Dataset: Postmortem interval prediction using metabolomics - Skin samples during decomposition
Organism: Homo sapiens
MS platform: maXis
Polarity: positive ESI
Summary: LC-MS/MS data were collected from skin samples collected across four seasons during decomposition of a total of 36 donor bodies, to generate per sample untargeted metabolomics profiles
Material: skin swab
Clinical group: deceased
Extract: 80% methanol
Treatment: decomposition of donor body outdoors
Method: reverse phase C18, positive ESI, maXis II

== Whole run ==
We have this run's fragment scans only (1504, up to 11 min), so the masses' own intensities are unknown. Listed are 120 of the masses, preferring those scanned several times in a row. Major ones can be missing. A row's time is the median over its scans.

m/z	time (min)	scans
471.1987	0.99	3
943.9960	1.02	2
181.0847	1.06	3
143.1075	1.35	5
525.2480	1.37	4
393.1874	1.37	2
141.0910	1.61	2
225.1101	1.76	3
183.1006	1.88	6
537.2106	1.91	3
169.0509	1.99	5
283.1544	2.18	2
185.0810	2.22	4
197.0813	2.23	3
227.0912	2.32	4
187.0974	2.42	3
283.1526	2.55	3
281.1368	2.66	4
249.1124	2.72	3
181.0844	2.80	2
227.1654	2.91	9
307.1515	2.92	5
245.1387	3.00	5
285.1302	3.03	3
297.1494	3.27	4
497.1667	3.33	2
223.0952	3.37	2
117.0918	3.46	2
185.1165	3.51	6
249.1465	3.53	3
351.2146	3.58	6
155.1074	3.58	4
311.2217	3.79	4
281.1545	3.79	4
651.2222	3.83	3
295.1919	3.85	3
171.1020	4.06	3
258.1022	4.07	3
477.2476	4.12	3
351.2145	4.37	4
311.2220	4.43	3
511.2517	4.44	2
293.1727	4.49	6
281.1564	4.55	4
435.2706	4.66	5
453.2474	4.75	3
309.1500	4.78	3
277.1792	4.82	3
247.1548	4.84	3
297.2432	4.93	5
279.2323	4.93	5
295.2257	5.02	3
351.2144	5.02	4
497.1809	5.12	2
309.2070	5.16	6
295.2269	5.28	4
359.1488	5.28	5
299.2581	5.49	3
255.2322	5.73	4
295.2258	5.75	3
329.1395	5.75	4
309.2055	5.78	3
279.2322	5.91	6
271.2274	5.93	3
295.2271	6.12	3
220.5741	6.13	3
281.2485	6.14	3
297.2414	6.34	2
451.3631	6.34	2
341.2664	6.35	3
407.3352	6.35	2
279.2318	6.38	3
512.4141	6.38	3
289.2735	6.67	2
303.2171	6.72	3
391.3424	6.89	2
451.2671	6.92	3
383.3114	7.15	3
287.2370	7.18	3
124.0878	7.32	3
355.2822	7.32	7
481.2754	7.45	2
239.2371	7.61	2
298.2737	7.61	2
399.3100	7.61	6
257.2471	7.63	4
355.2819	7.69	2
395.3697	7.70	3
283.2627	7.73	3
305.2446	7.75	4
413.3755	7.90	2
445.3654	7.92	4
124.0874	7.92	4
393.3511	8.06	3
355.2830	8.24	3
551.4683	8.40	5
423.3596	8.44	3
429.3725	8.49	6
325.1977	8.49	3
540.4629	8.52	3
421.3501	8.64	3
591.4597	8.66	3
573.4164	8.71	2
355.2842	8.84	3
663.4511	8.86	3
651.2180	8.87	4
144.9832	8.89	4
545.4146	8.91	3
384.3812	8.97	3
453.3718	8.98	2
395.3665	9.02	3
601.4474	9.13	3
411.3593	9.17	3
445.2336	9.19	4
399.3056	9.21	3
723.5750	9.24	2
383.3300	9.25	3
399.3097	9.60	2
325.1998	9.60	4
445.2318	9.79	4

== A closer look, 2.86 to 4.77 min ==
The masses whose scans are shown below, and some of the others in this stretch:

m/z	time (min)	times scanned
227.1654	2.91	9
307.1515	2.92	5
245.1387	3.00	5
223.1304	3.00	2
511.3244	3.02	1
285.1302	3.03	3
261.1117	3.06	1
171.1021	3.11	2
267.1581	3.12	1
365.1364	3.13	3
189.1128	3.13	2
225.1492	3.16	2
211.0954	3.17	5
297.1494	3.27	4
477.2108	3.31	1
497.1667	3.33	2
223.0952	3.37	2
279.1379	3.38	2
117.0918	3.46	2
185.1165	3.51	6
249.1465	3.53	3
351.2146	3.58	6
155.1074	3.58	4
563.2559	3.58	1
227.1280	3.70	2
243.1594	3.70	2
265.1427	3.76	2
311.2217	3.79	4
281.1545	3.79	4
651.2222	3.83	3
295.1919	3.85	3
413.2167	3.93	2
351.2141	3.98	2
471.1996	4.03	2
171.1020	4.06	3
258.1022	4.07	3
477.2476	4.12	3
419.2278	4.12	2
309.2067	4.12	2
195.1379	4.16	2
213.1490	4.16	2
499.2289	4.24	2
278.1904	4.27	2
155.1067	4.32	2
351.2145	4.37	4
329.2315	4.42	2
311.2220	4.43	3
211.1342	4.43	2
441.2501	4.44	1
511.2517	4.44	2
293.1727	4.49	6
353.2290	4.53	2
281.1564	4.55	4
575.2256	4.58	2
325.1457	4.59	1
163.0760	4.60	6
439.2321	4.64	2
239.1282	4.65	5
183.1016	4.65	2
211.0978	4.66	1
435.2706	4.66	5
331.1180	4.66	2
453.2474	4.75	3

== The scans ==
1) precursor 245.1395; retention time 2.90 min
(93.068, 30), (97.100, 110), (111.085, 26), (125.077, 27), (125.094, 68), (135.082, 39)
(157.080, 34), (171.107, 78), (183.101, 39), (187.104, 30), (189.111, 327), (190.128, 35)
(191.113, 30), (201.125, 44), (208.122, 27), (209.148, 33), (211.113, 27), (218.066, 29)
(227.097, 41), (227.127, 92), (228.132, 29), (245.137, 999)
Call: The ion is C12H21O5+. This scan alone may not settle the call.
Peak formulas, by exact mass: 97.100 C7H13+ (loss of C5H8O5) | 135.082 C9H11O+ | 183.101 C10H15O3+ (loss of C2H6O2) | 189.111 C9H17O4+ (loss of C3H4O) | 227.127 C12H19O4+ (loss of H2O) | 245.137 precursor

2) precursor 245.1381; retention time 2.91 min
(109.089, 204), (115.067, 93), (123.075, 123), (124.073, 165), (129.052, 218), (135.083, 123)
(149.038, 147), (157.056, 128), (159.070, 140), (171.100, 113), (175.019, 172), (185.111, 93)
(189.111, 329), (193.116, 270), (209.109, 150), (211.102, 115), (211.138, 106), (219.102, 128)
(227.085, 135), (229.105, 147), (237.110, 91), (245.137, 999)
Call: The ion is C12H21O5+. This scan alone may not settle the call. Much of the strong signal is not assigned to this ion.

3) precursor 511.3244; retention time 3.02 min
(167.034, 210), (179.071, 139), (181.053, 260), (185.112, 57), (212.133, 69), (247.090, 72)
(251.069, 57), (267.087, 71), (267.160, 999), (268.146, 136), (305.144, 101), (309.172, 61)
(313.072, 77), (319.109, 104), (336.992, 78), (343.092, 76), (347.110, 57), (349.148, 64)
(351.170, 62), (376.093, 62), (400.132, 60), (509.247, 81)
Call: The ion is C26H48NaO8+. This scan alone may not settle the call.
Peak formulas, by exact mass: 167.034 C8H7O4+ | 179.071 C10H11O3+ | 267.160 C15H23O4+

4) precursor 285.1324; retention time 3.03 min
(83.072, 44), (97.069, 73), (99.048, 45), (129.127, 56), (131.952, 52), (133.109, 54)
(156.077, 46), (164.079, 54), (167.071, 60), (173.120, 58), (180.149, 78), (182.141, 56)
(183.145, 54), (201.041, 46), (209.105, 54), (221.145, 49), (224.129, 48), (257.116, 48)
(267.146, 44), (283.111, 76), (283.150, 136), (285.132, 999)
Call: Best ion formula, uncertain: C12H22NaO6+. Another ion of the same compound would help confirm this.

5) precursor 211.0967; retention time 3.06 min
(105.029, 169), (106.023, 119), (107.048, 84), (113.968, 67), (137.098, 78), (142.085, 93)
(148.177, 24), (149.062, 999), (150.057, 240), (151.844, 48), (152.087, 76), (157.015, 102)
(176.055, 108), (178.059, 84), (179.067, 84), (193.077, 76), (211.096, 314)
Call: The ion is C11H15O4+. This scan alone may not settle the call. Much of the strong signal is not assigned to this ion.

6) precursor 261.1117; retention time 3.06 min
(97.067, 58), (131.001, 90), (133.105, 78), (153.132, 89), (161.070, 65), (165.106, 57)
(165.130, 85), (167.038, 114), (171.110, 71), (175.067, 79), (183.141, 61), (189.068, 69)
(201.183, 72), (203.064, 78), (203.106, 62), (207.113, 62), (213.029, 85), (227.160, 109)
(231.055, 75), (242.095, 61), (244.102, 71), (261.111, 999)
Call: Best ion formula, uncertain: C13H18NaO4+. Another ion of the same compound would help confirm this.

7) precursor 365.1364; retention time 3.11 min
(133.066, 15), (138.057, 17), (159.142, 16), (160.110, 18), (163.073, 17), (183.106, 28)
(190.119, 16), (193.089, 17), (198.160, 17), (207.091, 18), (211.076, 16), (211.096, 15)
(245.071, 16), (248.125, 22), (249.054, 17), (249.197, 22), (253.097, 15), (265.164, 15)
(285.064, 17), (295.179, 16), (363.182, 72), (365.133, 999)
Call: Best ion formula, uncertain: C20H22NaO5+. Another ion of the same compound would help confirm this.

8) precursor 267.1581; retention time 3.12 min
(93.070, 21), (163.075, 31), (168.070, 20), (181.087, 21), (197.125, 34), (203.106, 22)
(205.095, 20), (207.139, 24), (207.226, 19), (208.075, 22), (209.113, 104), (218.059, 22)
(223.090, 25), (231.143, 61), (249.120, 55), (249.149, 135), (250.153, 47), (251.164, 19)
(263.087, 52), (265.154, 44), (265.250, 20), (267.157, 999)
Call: The ion is C15H23O4+.

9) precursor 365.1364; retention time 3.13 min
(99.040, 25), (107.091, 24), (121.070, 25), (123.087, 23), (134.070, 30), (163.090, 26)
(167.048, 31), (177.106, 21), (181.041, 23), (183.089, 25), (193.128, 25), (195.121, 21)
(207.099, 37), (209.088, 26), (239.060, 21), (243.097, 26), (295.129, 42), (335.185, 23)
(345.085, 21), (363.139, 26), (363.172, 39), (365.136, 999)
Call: Best ion formula, uncertain: C20H22NaO5+. Another ion of the same compound would help confirm this.

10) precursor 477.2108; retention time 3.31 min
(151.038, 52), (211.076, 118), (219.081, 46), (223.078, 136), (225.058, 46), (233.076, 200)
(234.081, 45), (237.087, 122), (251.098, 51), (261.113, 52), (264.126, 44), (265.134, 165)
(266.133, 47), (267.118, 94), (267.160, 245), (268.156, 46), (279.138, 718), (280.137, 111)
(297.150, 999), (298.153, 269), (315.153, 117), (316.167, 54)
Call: C25H33O9+; most likely C25H32O9 as [M+H]+. No structure assigned.
Peak formulas, by exact mass: 151.038 C8H7O3+ | 211.076 C14H11O2+ | 219.081 C16H11O+ | 223.078 C15H11O2+ | 261.113 C15H17O4+ | 267.160 C15H23O4+ | 279.138 C19H19O2+ (loss of C6H14O7) | 297.150 C19H21O3+ (loss of C6H12O6)

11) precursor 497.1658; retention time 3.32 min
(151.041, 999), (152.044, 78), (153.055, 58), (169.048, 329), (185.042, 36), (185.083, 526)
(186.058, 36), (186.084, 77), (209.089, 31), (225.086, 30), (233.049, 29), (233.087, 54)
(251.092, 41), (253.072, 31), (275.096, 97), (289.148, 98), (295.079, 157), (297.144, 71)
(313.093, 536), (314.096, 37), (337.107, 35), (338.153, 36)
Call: C23H29O12+; most likely C23H28O12 as [M+H]+. No structure assigned. Class: Tannins.
Candidates for C23H28O12 [M+H]+, with the chance of each: COc1cc(C(=O)OCC2OC(Oc3cc(OC)c(OC)c(OC)c3)C(O)C(O)C2O)ccc1O 0.44 | something else 0.56
Peak formulas, by exact mass: 151.041 C8H7O3+ | 153.055 C8H9O3+ | 169.048 C8H9O4+ | 251.092 C13H15O5+ | 275.096 C8H19O10+ | 295.079 C14H15O7+ | 313.093 C14H17O8+ (loss of C9H12O4)

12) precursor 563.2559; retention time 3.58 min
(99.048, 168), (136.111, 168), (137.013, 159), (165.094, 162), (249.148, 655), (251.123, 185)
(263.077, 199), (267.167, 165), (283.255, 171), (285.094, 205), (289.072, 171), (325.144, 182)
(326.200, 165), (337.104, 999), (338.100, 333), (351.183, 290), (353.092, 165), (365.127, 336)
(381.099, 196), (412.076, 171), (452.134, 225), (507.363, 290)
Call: Best formula C33H33F3N2O3 as [M+H]+; not identified further.
Peak formulas, by exact mass: 136.111 C9H14N+ | 165.094 C7H14FO3+

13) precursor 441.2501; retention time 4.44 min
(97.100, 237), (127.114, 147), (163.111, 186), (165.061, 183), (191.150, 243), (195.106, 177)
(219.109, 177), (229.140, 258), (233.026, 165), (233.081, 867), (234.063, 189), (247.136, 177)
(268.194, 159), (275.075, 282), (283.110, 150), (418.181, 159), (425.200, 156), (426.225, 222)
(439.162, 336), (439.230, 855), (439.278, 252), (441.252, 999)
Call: Fragments with one fitting formula: 97.100 C7H13+.

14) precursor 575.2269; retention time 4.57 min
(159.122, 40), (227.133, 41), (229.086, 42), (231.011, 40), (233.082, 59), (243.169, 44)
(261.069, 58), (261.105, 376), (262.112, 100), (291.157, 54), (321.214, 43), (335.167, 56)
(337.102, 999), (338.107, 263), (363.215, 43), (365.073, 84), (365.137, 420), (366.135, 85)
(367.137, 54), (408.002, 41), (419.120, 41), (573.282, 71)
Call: C31H36NaO9+; most likely C31H36O9 as [M+Na]+. No structure assigned.
Peak formulas, by exact mass: 231.011 C6H8NaO8+ | 233.082 C13H13O4+ | 337.102 C18H18NaO5+

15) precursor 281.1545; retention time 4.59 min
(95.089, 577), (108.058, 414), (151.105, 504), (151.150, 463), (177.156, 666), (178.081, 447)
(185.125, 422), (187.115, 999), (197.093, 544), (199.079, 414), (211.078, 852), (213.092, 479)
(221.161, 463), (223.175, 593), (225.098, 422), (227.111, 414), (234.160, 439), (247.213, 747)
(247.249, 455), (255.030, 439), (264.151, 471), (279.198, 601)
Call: Best ion formula, uncertain: C19H21O2+. This scan alone may not settle the call.

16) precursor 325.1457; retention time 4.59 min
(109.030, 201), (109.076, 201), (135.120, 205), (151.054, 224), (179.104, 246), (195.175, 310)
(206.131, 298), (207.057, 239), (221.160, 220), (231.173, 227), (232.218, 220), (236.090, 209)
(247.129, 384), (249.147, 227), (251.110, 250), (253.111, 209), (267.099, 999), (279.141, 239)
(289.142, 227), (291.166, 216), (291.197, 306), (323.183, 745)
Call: Losses from the precursor: CH2O2 to 279.141.

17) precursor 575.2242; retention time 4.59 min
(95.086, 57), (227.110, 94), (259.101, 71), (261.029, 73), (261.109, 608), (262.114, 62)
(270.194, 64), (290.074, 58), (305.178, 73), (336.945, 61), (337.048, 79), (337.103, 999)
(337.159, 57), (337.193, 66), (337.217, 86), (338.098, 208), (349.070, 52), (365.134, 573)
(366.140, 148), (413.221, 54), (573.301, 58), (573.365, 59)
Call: C31H36NaO9+; most likely C31H36O9 as [M+Na]+. No structure assigned. This scan alone may not settle the call.
Peak formulas, by exact mass: 95.086 C7H11+ | 259.101 C8H19O9+ | 261.109 C13H18NaO4+ | 305.178 C18H25O4+ | 337.103 C18H18NaO5+ | 365.134 C20H22NaO5+

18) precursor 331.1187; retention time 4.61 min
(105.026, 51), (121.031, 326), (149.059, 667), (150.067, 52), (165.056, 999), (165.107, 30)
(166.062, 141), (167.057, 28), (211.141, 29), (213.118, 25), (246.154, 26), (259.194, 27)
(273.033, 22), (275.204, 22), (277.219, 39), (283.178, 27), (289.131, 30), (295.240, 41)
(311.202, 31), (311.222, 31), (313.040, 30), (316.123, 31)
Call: C18H19O6+; most likely C18H18O6 as [M+H]+. No structure assigned. This scan alone may not settle the call.
Peak formulas, by exact mass: 149.059 C9H9O2+ (loss of C9H10O4) | 165.056 C9H9O3+ (loss of C9H10O3)

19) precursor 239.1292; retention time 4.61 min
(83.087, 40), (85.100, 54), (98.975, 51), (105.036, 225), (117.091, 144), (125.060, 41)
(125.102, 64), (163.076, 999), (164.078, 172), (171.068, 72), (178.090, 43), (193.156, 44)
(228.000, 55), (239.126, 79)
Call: C13H19O4+; most likely C13H18O4 as [M+H]+. No structure assigned. Class: Benzene and substituted derivatives. This scan alone may not settle the call.
Candidates for C13H18O4 [M+H]+, with the chance of each: 1-(2-hydroxypropoxy)propan-2-yl benzoate, CC(O)COCC(C)OC(=O)c1ccccc1 0.17 | 1-(1-hydroxypropan-2-yloxy)propan-2-yl benzoate, CC(CO)OCC(C)OC(=O)c1ccccc1 0.08 | 2-(2-hydroxypropoxy)propyl benzoate, CC(O)COC(C)COC(=O)c1ccccc1 0.08 | 3-(3-hydroxypropoxy)propyl benzoate, O=C(OCCCOCCCO)c1ccccc1 0.05 | 2-(1-hydroxypropan-2-yloxy)propyl benzoate, CC(CO)OC(C)COC(=O)c1ccccc1 0.04 | something else 0.58
Peak formulas, by exact mass: 83.087 C6H11+ (loss of C7H8O4) | 85.100 C6H13+ (loss of C7H6O4) | 117.091 C6H13O2+ (loss of C7H6O2) | 125.060 C7H9O2+ (loss of C6H10O2) | 163.076 C10H11O2+ (loss of C3H8O2) | 239.126 precursor

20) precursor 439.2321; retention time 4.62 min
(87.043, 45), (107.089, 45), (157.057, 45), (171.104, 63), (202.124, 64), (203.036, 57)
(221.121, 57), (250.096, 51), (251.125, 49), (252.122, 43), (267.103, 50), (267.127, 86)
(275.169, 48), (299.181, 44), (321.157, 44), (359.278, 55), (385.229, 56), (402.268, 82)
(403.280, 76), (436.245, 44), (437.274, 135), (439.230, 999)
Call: Losses from the precursor: SO3 to 359.278. Fragments with one fitting formula: 87.043 C4H7O2+.

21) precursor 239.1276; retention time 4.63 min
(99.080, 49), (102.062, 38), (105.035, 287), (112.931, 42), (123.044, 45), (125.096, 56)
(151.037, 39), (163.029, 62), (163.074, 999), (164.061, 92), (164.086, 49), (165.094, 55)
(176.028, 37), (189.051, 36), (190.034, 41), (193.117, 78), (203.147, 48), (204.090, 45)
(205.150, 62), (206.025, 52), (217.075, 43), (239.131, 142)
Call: C13H19O4+; most likely C13H18O4 as [M+H]+. No structure assigned. Class: Benzene and substituted derivatives. This scan alone may not settle the call.
Peak formulas, by exact mass: 99.080 C6H11O+ (loss of C7H8O3) | 105.035 C7H5O+ (loss of C6H14O3) | 123.044 C7H7O2+ (loss of C6H12O2) | 125.096 C8H13O+ (loss of C5H6O3) | 163.074 C10H11O2+ (loss of C3H8O2)

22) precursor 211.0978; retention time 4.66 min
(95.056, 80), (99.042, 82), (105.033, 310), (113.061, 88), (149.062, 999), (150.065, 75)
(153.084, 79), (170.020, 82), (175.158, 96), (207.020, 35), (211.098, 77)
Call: The ion is C11H15O4+. This scan alone may not settle the call. Much of the strong signal is not assigned to this ion.

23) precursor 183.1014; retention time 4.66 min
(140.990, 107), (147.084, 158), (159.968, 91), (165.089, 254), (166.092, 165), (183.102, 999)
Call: Best ion formula, uncertain: C10H15O3+.

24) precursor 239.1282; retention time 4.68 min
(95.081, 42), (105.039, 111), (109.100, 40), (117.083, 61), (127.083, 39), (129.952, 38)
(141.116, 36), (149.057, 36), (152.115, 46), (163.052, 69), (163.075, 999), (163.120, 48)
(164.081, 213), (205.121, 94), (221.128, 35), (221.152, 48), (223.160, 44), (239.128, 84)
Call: C13H19O4+; most likely C13H18O4 as [M+H]+. No structure assigned. This scan alone may not settle the call.
Peak formulas, by exact mass: 109.100 C8H13+ (loss of C5H6O4) | 163.075 C10H11O2+ (loss of C3H8O2) | 239.128 precursor

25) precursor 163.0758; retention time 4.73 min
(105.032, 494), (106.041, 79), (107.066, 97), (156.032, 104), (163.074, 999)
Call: Best ion formula, uncertain: C10H11O2+. Possibly formed in the source.
Peak formulas, by exact mass: 105.032 C7H5O+ (loss of C3H6O) | 163.074 precursor

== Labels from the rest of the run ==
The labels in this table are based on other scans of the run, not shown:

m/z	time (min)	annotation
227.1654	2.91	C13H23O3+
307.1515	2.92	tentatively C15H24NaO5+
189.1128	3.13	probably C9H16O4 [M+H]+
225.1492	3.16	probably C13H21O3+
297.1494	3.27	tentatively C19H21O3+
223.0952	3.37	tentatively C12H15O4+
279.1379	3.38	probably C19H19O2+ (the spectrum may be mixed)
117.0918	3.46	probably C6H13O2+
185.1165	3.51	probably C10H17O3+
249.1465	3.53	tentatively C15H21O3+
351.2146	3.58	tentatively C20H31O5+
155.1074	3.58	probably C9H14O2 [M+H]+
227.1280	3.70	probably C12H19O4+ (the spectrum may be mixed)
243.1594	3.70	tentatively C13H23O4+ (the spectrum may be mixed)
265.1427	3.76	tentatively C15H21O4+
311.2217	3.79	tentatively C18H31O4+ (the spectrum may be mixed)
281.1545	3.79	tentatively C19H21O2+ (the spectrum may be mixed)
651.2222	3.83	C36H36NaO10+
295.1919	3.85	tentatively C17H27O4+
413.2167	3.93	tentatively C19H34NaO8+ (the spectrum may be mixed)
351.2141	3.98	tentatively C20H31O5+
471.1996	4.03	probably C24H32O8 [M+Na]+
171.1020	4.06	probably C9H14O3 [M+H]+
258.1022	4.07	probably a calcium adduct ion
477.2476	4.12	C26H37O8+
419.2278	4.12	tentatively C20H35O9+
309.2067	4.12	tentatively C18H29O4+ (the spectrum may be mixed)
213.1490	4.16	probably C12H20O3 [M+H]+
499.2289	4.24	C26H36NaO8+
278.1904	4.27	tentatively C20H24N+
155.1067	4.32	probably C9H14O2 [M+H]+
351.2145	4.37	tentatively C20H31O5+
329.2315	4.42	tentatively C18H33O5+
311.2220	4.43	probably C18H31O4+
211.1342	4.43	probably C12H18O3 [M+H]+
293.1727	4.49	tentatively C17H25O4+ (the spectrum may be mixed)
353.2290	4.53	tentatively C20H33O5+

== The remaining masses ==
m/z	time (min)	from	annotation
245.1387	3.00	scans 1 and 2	probably C12H21O5+
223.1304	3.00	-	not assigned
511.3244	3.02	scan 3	probably C26H48NaO8+
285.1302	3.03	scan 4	tentatively C12H22NaO6+
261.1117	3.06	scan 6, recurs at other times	tentatively C13H18NaO4+ (perhaps background, or a peak's tail)
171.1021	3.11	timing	probably [M+H-H2O]+ of the molecule that gives 189.1128 (C9H16O4)
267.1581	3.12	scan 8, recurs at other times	probably C15H23O4+ (perhaps background, or a peak's tail)
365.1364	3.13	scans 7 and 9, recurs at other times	tentatively C20H22NaO5+ (perhaps background, or a peak's tail)
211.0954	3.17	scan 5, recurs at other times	probably C11H15O4+ (the spectrum may be mixed) (perhaps background, or a peak's tail)
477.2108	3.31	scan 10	probably C25H32O9 [M+H]+
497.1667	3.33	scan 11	probably C23H28O12 [M+H]+
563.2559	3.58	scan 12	probably C33H33F3N2O3 [M+H]+
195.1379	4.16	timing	probably [M+H-H2O]+ of the molecule that gives 213.1490 (C12H20O3)
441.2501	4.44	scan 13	not assigned
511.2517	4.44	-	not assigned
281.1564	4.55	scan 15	tentatively C19H21O2+
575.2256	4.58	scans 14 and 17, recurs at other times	probably C31H36O9 [M+Na]+ (perhaps background, or a peak's tail)
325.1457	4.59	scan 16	not assigned
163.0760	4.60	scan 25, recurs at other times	tentatively C10H11O2+ (perhaps background, or a peak's tail)
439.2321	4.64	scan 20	not assigned
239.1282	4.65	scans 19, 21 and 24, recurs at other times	probably C13H18O4 [M+H]+ (perhaps background, or a peak's tail)
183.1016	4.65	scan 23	tentatively C10H15O3+
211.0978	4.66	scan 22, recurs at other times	probably C11H15O4+ (the spectrum may be mixed) (perhaps background, or a peak's tail)
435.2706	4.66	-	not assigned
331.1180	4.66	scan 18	probably C18H18O6 [M+H]+
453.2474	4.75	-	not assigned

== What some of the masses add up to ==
- At 3.13 min, 2 masses probably come from one molecule, C9H16O4: 189.1128 [M+H]+ and 171.1021 [M+H-H2O]+.
- At 4.16 min, 2 masses probably come from one molecule, C12H20O3: 213.1490 [M+H]+ and 195.1379 [M+H-H2O]+.